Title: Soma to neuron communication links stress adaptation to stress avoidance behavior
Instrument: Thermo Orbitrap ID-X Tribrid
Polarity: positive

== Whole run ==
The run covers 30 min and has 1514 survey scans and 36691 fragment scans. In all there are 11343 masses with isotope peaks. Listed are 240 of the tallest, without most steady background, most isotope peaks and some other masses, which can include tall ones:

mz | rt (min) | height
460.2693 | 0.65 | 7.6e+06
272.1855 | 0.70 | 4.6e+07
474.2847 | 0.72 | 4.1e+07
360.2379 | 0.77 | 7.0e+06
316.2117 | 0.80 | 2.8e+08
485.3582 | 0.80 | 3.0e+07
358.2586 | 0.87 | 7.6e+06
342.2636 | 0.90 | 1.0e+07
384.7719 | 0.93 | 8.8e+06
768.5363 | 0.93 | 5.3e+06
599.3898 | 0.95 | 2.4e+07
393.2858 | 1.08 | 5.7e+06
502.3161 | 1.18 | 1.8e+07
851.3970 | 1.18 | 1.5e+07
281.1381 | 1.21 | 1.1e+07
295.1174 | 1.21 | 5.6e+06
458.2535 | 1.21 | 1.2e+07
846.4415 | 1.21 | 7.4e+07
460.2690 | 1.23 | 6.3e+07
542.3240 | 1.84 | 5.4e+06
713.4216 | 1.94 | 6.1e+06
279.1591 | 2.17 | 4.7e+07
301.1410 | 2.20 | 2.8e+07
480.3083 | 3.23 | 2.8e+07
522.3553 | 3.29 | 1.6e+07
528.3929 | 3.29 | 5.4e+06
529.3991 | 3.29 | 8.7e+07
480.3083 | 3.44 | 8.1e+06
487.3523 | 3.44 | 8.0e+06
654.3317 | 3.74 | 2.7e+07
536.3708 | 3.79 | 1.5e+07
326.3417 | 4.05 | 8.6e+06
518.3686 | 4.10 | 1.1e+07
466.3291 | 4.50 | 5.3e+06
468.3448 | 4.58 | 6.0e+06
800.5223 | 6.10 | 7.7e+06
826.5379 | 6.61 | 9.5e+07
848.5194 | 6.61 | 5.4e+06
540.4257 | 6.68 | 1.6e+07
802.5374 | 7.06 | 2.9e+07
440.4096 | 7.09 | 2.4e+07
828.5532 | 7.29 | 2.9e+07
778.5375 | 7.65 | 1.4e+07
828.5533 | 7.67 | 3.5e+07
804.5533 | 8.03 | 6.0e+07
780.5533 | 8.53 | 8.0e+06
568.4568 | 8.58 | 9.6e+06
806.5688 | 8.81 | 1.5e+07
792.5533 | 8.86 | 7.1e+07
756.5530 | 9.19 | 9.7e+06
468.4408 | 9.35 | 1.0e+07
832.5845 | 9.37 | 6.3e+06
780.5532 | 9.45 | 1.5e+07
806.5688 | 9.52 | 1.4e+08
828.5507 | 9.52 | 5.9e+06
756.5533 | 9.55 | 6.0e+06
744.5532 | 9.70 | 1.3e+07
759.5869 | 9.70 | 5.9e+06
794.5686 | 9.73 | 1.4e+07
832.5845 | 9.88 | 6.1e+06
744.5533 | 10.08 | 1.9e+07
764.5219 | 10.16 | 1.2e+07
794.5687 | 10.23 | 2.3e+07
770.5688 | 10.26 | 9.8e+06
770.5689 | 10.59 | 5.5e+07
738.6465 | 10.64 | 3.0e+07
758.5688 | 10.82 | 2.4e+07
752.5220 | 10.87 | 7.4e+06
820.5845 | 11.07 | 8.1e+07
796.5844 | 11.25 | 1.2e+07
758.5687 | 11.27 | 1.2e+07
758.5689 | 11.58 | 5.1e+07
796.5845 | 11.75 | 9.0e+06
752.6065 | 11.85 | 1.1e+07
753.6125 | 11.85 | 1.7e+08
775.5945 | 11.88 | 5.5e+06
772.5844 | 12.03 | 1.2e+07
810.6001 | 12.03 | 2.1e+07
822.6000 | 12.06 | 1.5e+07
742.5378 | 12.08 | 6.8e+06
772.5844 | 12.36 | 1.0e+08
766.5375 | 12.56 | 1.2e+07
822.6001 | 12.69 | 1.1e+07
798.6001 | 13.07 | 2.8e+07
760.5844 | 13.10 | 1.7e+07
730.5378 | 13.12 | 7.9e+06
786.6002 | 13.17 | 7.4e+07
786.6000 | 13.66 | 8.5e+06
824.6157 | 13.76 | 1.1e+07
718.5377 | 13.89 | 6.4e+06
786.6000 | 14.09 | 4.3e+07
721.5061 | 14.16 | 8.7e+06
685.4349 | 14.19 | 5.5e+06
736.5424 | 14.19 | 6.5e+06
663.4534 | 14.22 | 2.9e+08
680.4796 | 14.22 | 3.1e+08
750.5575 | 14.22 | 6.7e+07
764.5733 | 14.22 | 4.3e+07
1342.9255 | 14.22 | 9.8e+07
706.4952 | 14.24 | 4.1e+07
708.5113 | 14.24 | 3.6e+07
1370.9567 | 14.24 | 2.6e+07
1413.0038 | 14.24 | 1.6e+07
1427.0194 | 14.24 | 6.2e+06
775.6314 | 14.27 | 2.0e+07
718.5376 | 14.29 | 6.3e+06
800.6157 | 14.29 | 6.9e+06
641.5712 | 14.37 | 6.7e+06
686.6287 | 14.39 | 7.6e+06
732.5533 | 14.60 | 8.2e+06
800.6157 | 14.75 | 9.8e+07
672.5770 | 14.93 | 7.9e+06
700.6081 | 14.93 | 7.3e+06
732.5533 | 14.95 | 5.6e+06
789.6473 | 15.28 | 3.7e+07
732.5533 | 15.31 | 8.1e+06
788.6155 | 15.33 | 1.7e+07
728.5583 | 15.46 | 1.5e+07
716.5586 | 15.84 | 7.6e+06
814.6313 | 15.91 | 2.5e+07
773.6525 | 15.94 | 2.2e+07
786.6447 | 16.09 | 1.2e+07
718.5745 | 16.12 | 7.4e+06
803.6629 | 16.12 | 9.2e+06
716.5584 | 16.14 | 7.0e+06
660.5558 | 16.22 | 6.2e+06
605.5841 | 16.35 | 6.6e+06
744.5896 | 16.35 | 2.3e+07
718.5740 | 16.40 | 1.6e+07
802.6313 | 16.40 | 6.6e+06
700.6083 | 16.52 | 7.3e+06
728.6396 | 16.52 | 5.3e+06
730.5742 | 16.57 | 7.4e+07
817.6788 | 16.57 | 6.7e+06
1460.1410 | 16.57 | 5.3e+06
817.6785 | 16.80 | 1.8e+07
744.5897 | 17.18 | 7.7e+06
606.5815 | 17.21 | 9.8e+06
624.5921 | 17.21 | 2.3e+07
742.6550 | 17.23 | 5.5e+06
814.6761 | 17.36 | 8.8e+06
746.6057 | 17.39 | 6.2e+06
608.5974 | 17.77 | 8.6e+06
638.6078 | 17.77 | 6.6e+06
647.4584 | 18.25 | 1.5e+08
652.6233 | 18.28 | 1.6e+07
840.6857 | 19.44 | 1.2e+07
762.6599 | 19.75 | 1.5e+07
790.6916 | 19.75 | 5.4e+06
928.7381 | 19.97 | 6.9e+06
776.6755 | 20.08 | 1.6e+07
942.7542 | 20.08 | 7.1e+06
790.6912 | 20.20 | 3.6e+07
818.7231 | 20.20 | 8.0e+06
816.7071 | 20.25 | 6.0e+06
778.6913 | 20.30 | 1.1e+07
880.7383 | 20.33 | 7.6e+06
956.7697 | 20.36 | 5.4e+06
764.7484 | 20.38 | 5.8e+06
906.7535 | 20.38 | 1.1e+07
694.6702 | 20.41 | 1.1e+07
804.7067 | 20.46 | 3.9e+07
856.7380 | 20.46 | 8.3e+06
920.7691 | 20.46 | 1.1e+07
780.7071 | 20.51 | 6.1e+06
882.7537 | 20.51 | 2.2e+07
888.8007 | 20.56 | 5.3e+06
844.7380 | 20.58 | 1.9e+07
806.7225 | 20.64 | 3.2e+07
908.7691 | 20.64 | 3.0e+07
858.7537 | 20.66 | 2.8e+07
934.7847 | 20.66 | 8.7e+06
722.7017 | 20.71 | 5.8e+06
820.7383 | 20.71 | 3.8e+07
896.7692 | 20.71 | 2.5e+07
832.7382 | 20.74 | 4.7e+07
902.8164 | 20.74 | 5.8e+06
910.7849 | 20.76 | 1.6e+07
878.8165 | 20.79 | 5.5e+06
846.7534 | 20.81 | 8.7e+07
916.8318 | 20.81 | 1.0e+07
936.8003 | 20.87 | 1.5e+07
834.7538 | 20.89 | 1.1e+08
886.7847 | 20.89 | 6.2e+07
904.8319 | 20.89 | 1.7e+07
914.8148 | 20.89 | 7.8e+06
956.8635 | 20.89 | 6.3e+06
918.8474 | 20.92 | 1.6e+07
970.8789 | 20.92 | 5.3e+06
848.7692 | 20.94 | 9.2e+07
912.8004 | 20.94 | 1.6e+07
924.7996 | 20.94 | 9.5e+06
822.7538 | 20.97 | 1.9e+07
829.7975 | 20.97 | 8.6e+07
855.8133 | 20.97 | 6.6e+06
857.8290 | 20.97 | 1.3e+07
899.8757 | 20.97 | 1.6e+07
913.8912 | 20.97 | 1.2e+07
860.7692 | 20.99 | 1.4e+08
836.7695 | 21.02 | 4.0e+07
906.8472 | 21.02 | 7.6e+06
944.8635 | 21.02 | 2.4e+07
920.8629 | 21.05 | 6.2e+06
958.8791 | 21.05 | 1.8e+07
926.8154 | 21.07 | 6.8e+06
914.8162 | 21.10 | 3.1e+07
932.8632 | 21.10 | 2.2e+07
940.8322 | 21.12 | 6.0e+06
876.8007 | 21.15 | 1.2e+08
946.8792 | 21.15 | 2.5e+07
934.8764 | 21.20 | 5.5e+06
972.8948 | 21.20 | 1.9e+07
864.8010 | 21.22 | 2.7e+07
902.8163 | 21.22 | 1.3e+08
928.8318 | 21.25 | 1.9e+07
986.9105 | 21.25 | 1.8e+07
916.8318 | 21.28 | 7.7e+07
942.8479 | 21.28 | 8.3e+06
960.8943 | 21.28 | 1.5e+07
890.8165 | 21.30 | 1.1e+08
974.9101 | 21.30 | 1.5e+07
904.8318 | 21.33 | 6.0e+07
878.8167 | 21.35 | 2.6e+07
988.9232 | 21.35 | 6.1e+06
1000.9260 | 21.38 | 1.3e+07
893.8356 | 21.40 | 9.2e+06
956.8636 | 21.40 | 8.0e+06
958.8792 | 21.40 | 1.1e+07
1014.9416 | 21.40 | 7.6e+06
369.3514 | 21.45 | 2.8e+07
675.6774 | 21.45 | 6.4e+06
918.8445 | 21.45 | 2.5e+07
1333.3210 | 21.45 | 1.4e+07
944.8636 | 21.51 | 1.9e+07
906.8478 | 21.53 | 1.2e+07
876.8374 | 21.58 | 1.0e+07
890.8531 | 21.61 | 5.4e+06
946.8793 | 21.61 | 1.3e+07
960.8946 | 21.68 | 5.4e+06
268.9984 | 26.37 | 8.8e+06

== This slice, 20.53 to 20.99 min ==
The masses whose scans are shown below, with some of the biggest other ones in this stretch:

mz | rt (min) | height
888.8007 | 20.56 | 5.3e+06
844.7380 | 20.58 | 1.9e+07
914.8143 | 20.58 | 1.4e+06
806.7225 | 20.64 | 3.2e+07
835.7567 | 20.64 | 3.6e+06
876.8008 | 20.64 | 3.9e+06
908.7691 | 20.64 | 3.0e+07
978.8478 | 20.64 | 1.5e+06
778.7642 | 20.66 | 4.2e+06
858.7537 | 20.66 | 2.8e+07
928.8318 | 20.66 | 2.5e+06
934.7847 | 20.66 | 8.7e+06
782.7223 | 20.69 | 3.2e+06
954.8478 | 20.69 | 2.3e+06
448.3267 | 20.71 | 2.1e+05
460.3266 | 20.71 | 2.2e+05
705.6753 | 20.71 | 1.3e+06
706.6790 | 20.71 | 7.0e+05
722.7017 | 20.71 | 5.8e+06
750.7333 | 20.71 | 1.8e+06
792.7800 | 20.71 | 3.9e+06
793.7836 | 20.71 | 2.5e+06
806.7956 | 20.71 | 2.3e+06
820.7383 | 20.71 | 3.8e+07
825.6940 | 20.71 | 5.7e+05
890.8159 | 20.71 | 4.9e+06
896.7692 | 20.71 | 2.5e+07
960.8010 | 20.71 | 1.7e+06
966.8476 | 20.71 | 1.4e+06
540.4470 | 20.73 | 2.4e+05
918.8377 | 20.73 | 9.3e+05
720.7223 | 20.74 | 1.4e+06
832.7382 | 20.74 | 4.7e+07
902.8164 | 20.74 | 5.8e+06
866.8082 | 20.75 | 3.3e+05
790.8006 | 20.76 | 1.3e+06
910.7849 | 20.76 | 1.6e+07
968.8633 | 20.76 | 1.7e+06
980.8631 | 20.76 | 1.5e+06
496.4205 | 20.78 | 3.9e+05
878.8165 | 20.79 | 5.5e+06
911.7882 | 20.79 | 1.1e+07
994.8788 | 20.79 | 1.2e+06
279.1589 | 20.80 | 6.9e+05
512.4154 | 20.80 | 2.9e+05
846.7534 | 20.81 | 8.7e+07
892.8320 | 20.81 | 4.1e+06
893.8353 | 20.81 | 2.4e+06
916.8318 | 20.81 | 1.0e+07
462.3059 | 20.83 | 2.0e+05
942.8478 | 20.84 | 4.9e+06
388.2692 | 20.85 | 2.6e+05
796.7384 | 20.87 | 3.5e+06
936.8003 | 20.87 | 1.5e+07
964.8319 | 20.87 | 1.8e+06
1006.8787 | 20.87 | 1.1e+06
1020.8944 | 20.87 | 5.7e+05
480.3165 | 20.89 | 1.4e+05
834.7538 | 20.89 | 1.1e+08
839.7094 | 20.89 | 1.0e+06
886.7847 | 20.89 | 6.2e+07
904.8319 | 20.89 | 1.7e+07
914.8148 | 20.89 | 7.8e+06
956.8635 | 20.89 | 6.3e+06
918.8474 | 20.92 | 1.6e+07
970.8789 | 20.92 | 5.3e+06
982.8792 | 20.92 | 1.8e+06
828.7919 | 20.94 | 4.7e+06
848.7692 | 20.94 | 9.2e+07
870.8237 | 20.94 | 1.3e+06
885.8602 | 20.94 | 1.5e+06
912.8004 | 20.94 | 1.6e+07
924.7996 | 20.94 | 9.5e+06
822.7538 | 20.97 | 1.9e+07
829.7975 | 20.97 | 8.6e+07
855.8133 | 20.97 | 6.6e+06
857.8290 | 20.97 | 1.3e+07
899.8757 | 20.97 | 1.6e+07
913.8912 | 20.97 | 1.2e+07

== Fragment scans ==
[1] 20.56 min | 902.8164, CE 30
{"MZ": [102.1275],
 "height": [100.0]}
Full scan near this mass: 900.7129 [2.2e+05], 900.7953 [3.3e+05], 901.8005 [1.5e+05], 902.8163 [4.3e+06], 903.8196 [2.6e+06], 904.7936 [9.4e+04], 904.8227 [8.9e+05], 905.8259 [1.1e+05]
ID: Composition C57H108NO6+; not identified further. Likely class: Glycerolipids.

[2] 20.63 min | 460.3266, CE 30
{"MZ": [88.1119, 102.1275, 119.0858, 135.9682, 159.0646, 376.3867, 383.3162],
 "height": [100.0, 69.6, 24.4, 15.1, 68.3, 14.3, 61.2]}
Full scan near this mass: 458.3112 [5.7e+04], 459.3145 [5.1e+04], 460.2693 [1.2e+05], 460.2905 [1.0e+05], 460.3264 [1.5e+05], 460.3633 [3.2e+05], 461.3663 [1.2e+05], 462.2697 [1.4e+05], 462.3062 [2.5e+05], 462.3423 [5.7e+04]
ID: Small ions: 159.0646 C7H11O4+, 102.1275 C6H16N+, 88.1119 C5H14N+. Ranked ion formulas (unconfirmed): C24H46NO7+, score 0.43. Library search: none. The spectrum may be mixed.

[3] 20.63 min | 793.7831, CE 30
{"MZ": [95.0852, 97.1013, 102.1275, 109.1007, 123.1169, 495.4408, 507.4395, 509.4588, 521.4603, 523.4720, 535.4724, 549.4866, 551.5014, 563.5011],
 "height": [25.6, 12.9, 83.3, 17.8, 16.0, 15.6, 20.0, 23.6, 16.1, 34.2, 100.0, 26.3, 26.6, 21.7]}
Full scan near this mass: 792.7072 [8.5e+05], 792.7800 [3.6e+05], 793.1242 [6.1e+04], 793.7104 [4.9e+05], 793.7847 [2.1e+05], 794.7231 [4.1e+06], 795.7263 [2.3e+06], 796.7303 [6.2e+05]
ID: Ion formula probably C51H102NO4+. The selected precursor is its M+1 isotope peak. The spectrum may be mixed.

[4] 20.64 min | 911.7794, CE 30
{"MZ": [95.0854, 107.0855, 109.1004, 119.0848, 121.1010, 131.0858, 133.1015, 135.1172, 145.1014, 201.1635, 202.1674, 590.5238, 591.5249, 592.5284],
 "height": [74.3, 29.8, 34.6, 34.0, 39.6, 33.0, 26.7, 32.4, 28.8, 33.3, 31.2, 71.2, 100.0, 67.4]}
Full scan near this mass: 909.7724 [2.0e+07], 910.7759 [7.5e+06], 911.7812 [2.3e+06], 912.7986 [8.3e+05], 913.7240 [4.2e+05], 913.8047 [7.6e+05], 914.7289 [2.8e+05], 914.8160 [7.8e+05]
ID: Composition C57H103N2O6+; not identified further. Another ion of the same compound would help confirm this.
Assigned peaks:
  95.0854 C7H11+
  107.0855 C8H11+
  109.1004 C8H13+
  119.0848 C9H11+
  121.1010 C9H13+
  131.0858 C10H11+
  133.1015 C10H13+
  135.1172 C10H15+
  145.1014 C11H13+
  201.1635 C15H21+
  591.5249 C40H67N2O+
  592.5284 C37H70NO4+

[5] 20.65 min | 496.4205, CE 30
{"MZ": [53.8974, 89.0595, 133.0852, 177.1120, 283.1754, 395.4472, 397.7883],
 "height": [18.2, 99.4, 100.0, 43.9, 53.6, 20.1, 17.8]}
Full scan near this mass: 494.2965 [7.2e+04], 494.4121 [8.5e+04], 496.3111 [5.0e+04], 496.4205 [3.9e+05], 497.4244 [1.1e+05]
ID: Likely formula C26H54O7 ([M+NH4]+, ion C26H58NO7+).
Assigned peaks:
  283.1754 C12H27O7+

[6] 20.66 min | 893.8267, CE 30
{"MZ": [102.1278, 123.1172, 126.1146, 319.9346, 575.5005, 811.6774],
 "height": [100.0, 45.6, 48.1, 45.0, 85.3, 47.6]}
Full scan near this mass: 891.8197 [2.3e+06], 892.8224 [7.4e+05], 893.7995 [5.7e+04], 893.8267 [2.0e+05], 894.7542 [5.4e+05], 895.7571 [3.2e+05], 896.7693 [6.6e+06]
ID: Composition C55H109N2O6+; not identified further. Another ion of the same compound would help confirm this.
Assigned peaks:
  102.1278 C6H16N+
  123.1172 C9H15+

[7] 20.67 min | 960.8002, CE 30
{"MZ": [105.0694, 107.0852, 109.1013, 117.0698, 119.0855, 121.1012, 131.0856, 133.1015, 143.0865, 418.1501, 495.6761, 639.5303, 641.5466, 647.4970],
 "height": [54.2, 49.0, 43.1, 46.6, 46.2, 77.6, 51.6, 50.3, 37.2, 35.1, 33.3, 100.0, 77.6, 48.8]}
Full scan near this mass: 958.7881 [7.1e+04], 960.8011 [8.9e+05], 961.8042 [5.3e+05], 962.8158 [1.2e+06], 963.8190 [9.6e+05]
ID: Composition C62H106NO6+; not identified further. Likely class: Glycerolipids.
Assigned peaks:
  105.0694 C8H9+
  107.0852 C8H11+
  109.1013 C8H13+
  117.0698 C9H9+
  119.0855 C9H11+
  121.1012 C9H13+
  131.0856 C10H11+
  133.1015 C10H13+

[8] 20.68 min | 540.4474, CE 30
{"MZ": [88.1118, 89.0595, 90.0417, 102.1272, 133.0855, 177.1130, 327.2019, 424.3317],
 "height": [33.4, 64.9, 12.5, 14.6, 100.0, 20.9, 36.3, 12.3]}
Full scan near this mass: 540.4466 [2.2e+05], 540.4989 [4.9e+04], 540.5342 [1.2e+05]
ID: Composition C28H62NO8+; not identified further. Likely class: Organooxygen compounds.

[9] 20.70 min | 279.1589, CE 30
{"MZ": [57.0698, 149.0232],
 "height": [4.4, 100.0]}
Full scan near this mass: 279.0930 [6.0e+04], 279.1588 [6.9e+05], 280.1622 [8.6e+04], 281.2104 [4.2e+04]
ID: Tentatively Diisobutyl phthalate, CC(C)COC(=O)c1ccccc1C(=O)OCC(C)C or a related isomer (C16H22O4, [M+H]+). Likely class: Benzene and substituted derivatives.
Assigned peaks:
  57.0698 C4H9+
  149.0232 C8H5O3+

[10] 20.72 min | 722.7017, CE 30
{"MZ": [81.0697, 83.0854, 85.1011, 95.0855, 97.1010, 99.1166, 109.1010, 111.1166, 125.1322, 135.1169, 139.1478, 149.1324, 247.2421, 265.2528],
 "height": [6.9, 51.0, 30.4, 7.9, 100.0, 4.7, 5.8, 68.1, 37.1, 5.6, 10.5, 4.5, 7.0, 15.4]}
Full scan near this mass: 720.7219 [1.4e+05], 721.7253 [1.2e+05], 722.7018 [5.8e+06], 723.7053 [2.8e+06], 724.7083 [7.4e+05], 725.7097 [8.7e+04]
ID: Ion formula probably C46H92NO4+.
Assigned peaks:
  81.0697 C6H9+
  83.0854 C6H11+
  85.1011 C6H13+
  95.0855 C7H11+
  97.1010 C7H13+
  99.1166 C7H15+
  109.1010 C8H13+
  111.1166 C8H15+
  125.1322 C9H17+
  135.1169 C10H15+
  139.1478 C10H19+
  149.1324 C11H17+
  247.2421 C18H31+
  265.2528 C18H33O+

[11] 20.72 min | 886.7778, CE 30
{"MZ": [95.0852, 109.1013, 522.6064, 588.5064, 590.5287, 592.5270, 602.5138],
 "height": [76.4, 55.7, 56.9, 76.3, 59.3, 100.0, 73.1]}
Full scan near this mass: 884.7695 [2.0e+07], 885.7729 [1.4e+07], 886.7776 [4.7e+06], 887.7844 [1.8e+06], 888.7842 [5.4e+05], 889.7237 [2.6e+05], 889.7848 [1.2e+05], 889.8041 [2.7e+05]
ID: Ion formula probably C56H102NO6+. The selected precursor is its M+2 isotope peak.

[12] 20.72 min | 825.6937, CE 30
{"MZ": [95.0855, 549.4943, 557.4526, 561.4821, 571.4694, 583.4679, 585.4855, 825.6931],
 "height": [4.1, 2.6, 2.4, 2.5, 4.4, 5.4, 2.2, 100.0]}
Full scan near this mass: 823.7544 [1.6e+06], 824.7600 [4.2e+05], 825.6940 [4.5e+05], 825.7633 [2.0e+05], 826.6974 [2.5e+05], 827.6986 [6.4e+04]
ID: Likely formula C51H94O6 ([M+Na]+, ion C51H94NaO6+). Likely class: Glycerolipids.
Assigned peaks:
  95.0855 C7H11+
  557.4526 C34H62NaO4+
  583.4679 C36H64NaO4+
  825.6931 C51H94NaO6+ (precursor)

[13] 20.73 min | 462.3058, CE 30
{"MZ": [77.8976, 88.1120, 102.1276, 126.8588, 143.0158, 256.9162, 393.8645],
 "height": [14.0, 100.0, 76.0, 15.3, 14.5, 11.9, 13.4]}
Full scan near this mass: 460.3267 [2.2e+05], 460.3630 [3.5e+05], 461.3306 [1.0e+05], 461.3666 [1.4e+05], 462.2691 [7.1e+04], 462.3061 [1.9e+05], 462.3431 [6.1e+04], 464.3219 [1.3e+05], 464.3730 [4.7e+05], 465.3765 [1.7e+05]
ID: Small ions: 102.1276 C6H16N+, 88.1120 C5H14N+. Ranked ion formulas (unconfirmed): C23H44NO8+, score 0.20. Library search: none.

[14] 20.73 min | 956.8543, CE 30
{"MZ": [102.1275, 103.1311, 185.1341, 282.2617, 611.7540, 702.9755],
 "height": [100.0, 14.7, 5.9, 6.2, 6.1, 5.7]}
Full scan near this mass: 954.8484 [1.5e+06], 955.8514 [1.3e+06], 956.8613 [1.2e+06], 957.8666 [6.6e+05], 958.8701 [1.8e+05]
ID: Ion formula probably C61H112NO6+. The selected precursor is its M+2 isotope peak.

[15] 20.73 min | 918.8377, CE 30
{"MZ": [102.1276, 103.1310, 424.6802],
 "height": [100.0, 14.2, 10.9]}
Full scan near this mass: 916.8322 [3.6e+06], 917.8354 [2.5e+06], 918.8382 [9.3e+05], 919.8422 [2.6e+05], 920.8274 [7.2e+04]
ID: Ion formula probably C58H110NO6+. The selected precursor is its M+2 isotope peak.

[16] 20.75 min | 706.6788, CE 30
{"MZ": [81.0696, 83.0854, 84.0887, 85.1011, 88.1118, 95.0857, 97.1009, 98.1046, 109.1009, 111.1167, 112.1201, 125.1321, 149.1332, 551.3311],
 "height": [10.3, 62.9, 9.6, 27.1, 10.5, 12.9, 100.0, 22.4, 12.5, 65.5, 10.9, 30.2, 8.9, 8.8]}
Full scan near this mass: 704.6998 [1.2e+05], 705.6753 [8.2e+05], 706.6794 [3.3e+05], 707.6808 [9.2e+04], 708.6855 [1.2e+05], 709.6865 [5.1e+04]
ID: Small ions: 125.1321 C9H17+, 111.1167 C8H15+, 109.1009 C8H13+, 97.1009 C7H13+, 95.0857 C7H11+, 88.1118 C5H14N+, 85.1011 C6H13+, 83.0854 C6H11+, 81.0696 C6H9+. Formula: undetermined. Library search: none.

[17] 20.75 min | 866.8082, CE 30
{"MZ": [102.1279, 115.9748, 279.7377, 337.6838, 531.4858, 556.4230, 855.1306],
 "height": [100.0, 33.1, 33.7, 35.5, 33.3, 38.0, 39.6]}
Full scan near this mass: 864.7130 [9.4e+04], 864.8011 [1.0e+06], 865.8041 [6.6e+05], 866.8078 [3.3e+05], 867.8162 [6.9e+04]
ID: Ion formula probably C54H106NO6+. The selected precursor is its M+2 isotope peak.

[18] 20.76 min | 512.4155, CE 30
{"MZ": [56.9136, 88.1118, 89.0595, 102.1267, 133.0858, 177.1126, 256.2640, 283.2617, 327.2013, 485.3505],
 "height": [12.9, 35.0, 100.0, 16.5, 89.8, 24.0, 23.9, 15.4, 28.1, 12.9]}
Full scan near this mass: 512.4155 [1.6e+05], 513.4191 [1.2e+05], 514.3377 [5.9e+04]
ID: Small ions: 133.0858 C6H13O3+, 89.0595 C4H9O2+, 88.1118 C5H14N+. Formula: undetermined. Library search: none.

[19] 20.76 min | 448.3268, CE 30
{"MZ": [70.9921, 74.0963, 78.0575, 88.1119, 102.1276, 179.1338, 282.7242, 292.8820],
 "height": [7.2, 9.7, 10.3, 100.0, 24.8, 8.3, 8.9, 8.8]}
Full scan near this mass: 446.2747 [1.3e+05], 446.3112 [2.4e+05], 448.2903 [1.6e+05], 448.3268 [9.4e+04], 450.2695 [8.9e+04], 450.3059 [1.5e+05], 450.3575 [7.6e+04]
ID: Small ions: 102.1276 C6H16N+, 88.1119 C5H14N+, 74.0963 C4H12N+. Ranked ion formulas (unconfirmed): C23H46NO7+, score 0.41. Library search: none. The spectrum may be mixed.

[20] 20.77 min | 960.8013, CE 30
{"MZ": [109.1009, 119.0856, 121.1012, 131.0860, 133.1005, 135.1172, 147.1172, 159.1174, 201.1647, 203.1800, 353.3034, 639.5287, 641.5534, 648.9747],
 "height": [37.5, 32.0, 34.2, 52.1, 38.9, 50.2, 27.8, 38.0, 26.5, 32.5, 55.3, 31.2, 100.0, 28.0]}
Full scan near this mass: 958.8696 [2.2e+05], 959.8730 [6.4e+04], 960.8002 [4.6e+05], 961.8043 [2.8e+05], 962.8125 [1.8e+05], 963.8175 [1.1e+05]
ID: Composition C62H106NO6+; not identified further. Likely class: Glycerolipids.
Assigned peaks:
  109.1009 C8H13+
  119.0856 C9H11+
  121.1012 C9H13+
  131.0860 C10H11+
  133.1005 C10H13+
  135.1172 C10H15+
  147.1172 C11H15+
  159.1174 C12H15+
  203.1800 C15H23+
  353.3034 C22H41O3+
  641.5534 C45H71NO+•

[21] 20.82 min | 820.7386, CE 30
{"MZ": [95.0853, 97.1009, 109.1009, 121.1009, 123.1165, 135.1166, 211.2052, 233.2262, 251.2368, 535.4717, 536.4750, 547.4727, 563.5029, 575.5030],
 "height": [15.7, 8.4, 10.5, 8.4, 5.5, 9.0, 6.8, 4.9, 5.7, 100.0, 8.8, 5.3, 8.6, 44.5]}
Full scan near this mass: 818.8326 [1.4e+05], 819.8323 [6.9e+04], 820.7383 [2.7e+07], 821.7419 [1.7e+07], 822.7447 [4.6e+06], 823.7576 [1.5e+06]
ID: Elutes with scan 12, and the two masses fit one molecule, C51H94O6, as [M+Na]+ there and [M+NH4]+ here. triacylglycerol; TG 48:2; C51H94O6; [M+NH4]+. Only the total of carbons and double bonds is known.
Assigned peaks:
  95.0853 C7H11+
  97.1009 C7H13+
  109.1009 C8H13+
  121.1009 C9H13+
  123.1165 C9H15+
  135.1166 C10H15+
  211.2052 C14H27O+
  233.2262 C17H29+
  251.2368 C17H31O+
  535.4717 C34H63O4+
  547.4727 C35H63O4+
  563.5029 C36H67O4+
  575.5030 C37H67O4+

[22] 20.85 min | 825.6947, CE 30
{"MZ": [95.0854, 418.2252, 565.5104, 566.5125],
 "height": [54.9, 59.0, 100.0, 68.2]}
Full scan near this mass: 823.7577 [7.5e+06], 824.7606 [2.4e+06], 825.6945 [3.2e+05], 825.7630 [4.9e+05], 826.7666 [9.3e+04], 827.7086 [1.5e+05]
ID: Appears at about the same time as scan 21, and the two masses fit one molecule, C51H94O6, as [M+NH4]+ there and [M+Na]+ here. So this ion is probably C51H94NaO6+.

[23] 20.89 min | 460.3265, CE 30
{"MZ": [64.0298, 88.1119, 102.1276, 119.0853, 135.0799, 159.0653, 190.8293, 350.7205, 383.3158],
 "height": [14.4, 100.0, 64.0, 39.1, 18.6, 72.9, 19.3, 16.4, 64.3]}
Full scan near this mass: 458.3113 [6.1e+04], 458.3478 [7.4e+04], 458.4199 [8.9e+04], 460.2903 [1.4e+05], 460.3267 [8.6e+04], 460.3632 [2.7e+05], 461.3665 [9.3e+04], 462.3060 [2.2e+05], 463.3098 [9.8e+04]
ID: Ranked ion formulas (unconfirmed): C24H46NO7+, score 0.83. If C24H46NO7+: assigned ions: 383.3158 C23H43O4+, 159.0653 C7H11O4+, 135.0799 C9H11O+, 119.0853 C9H11+. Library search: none. The spectrum may be mixed.

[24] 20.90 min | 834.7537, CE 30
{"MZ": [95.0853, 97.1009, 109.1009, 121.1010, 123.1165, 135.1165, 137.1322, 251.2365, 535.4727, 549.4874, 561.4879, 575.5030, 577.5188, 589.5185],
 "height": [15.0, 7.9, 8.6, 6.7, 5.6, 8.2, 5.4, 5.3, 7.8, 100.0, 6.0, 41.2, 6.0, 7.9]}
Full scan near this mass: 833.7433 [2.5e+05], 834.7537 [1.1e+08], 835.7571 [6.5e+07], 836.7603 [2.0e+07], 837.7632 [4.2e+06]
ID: Lipid: TG 49:2 (C52H96O6, [M+NH4]+).
Assigned peaks:
  95.0853 C7H11+
  97.1009 C7H13+
  109.1009 C8H13+
  121.1010 C9H13+
  123.1165 C9H15+
  135.1165 C10H15+
  137.1322 C10H17+
  251.2365 C17H31O+
  535.4727 C34H63O4+
  549.4874 C35H65O4+
  561.4879 C36H65O4+
  575.5030 C37H67O4+
  577.5188 C37H69O4+
  589.5185 C38H69O4+

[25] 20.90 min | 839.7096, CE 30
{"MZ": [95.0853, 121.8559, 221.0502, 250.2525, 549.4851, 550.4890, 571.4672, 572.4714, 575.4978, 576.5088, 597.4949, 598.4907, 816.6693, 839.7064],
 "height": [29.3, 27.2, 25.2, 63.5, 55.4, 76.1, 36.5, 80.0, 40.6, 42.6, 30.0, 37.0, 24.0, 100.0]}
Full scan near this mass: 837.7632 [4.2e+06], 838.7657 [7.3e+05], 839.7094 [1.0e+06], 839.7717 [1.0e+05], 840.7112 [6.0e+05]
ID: Comes out with scan 24, and together they fit one molecule, C52H96O6, as [M+NH4]+ there and [M+Na]+ here. That would make the ion C52H96NaO6+.

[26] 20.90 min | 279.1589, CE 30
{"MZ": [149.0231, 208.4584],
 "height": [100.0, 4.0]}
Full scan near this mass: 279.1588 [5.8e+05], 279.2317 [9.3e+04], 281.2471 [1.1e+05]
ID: Composition C16H23O4+; not identified further. Likely class: Benzene and substituted derivatives. This scan alone may not settle the call.
Assigned peaks:
  149.0231 C8H5O3+
Structure candidates for C16H22O4 [M+H]+, most likely first:
  0.23 Dibutyl phthalate, CCCCOC(=O)c1ccccc1C(=O)OCCCC
  0.05 Diisobutyl phthalate, CC(C)COC(=O)c1ccccc1C(=O)OCC(C)C
  0.05 Octyl hydrogen phthalate, CCCCCCCCOC(=O)c1ccccc1C(=O)O
  0.04 MEHP, CCCCC(CC)COC(=O)c1ccccc1C(=O)O
  0.63 not listed

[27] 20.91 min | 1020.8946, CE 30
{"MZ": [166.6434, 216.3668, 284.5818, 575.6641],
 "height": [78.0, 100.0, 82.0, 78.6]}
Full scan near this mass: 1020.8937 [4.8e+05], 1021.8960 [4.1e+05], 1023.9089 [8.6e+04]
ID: Ion formula probably C66H118NO6+. This scan alone may not settle the call. Some main peaks are unassigned, so the spectrum may be mixed.

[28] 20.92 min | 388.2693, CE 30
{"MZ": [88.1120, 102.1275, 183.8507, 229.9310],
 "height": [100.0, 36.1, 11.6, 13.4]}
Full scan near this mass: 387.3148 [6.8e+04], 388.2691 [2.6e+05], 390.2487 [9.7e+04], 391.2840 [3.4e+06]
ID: Ion formula probably C20H38NO6+. Another ion of the same compound would help confirm this.
Assigned peaks:
  88.1120 C5H14N+
  102.1275 C6H16N+

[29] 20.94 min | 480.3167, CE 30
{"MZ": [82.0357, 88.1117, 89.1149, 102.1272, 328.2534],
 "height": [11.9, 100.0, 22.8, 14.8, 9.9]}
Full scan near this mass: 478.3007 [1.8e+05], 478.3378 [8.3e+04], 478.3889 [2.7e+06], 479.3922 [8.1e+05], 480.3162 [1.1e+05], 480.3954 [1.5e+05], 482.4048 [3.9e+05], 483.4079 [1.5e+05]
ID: Small ions: 102.1272 C6H16N+, 88.1117 C5H14N+. Ranked ion formulas (unconfirmed): C23H46NO9+, score 0.33. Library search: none. The spectrum may be mixed.

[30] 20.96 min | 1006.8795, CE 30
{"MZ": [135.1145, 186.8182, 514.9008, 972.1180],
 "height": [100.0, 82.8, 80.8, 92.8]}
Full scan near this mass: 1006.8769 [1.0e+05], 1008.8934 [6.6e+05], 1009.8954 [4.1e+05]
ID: Ion formula probably C65H116NO6+. Some main peaks are unassigned, so the spectrum may be mixed.

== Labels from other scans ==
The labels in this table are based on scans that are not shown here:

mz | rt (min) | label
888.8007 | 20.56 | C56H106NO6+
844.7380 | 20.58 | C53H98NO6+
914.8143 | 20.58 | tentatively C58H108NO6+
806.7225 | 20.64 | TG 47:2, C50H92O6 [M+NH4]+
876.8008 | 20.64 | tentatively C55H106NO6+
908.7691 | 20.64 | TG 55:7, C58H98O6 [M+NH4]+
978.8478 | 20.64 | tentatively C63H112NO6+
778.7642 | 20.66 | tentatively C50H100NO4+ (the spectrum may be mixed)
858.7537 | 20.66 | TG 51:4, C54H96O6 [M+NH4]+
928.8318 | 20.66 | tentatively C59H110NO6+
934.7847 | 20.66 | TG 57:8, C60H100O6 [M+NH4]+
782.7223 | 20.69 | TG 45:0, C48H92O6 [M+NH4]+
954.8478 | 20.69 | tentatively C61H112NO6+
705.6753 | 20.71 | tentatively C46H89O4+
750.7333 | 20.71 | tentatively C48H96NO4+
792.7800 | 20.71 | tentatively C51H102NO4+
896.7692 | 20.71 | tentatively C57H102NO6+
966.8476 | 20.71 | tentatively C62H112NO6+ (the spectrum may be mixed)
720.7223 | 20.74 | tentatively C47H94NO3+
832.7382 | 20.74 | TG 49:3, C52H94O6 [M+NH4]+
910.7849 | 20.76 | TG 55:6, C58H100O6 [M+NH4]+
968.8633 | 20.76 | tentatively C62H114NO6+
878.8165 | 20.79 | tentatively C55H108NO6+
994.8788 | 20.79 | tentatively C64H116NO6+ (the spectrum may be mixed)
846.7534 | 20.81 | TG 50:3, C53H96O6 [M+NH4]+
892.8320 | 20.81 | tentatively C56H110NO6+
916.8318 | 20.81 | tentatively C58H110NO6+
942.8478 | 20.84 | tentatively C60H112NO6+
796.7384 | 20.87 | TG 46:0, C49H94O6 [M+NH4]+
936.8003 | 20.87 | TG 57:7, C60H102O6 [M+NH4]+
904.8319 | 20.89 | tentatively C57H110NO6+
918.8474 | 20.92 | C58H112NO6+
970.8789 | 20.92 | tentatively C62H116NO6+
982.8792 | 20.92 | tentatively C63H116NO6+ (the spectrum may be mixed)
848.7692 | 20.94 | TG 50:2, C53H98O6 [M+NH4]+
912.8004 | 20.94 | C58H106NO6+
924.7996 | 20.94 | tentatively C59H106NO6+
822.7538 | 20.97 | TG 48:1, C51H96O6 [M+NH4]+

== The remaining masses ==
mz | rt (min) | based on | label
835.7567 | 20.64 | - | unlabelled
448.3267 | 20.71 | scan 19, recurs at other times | unlabelled (perhaps background, or a peak's tail)
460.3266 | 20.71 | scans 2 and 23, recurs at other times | unlabelled (perhaps background, or a peak's tail)
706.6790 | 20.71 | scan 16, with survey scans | probably an isotope peak of 705.6753
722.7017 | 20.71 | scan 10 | tentatively C46H92NO4+
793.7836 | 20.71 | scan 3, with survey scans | probably an isotope peak of 792.7800
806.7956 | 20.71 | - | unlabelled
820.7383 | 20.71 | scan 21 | TG 48:2, C51H94O6 [M+NH4]+
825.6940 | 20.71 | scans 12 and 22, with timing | probably [M+Na]+ of the molecule that gives 820.7383 (TG 48:2)
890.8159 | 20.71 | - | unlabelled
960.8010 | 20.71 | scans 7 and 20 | C62H106NO6+
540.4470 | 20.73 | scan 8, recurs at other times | C28H62NO8+ (perhaps background, or a peak's tail)
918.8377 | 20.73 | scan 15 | perhaps an isotope peak of C58H110NO6+
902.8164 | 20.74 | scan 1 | C57H108NO6+
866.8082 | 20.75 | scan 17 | perhaps an isotope peak of C54H106NO6+
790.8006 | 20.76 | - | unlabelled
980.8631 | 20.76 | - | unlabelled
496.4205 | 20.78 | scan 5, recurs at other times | probably C26H54O7 [M+NH4]+ (perhaps background, or a peak's tail)
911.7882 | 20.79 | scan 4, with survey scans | probably an isotope peak of 910.7849, and not the ion that its scan alone suggests
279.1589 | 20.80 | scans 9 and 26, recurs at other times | tentatively Diisobutyl phthalate or an isomer, C16H22O4 [M+H]+, usually a lab contaminant (perhaps background, or a peak's tail)
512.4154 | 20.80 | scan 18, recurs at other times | unlabelled (perhaps background, or a peak's tail)
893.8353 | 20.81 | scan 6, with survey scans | probably an isotope peak of 892.8320, and not the ion that its scan alone suggests
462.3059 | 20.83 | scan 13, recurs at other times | unlabelled (perhaps background, or a peak's tail)
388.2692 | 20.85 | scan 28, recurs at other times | tentatively C20H38NO6+ (perhaps background, or a peak's tail)
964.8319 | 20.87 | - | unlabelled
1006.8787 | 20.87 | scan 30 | tentatively C65H116NO6+ (the spectrum may be mixed)
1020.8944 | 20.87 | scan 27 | tentatively C66H118NO6+ (the spectrum may be mixed)
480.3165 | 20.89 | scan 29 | unlabelled
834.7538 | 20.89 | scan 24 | TG 49:2, C52H96O6 [M+NH4]+
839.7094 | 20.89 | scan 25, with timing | probably [M+Na]+ of the molecule that gives 834.7538 (TG 49:2)
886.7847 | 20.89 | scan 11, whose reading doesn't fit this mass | unlabelled
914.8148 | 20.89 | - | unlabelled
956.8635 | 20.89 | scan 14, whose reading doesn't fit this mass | unlabelled
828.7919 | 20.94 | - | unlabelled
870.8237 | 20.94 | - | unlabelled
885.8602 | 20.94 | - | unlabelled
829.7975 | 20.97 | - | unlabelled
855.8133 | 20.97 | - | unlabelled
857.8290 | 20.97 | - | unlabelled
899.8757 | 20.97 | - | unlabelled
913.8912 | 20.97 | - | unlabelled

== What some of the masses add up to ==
- At 20.71 min, 2 masses probably come from one molecule, TG 48:2 (C51H94O6): 820.7383 [M+NH4]+ and 825.6940 [M+Na]+.
- At 20.89 min, 2 masses probably come from one molecule, TG 49:2 (C52H96O6): 834.7538 [M+NH4]+ and 839.7094 [M+Na]+.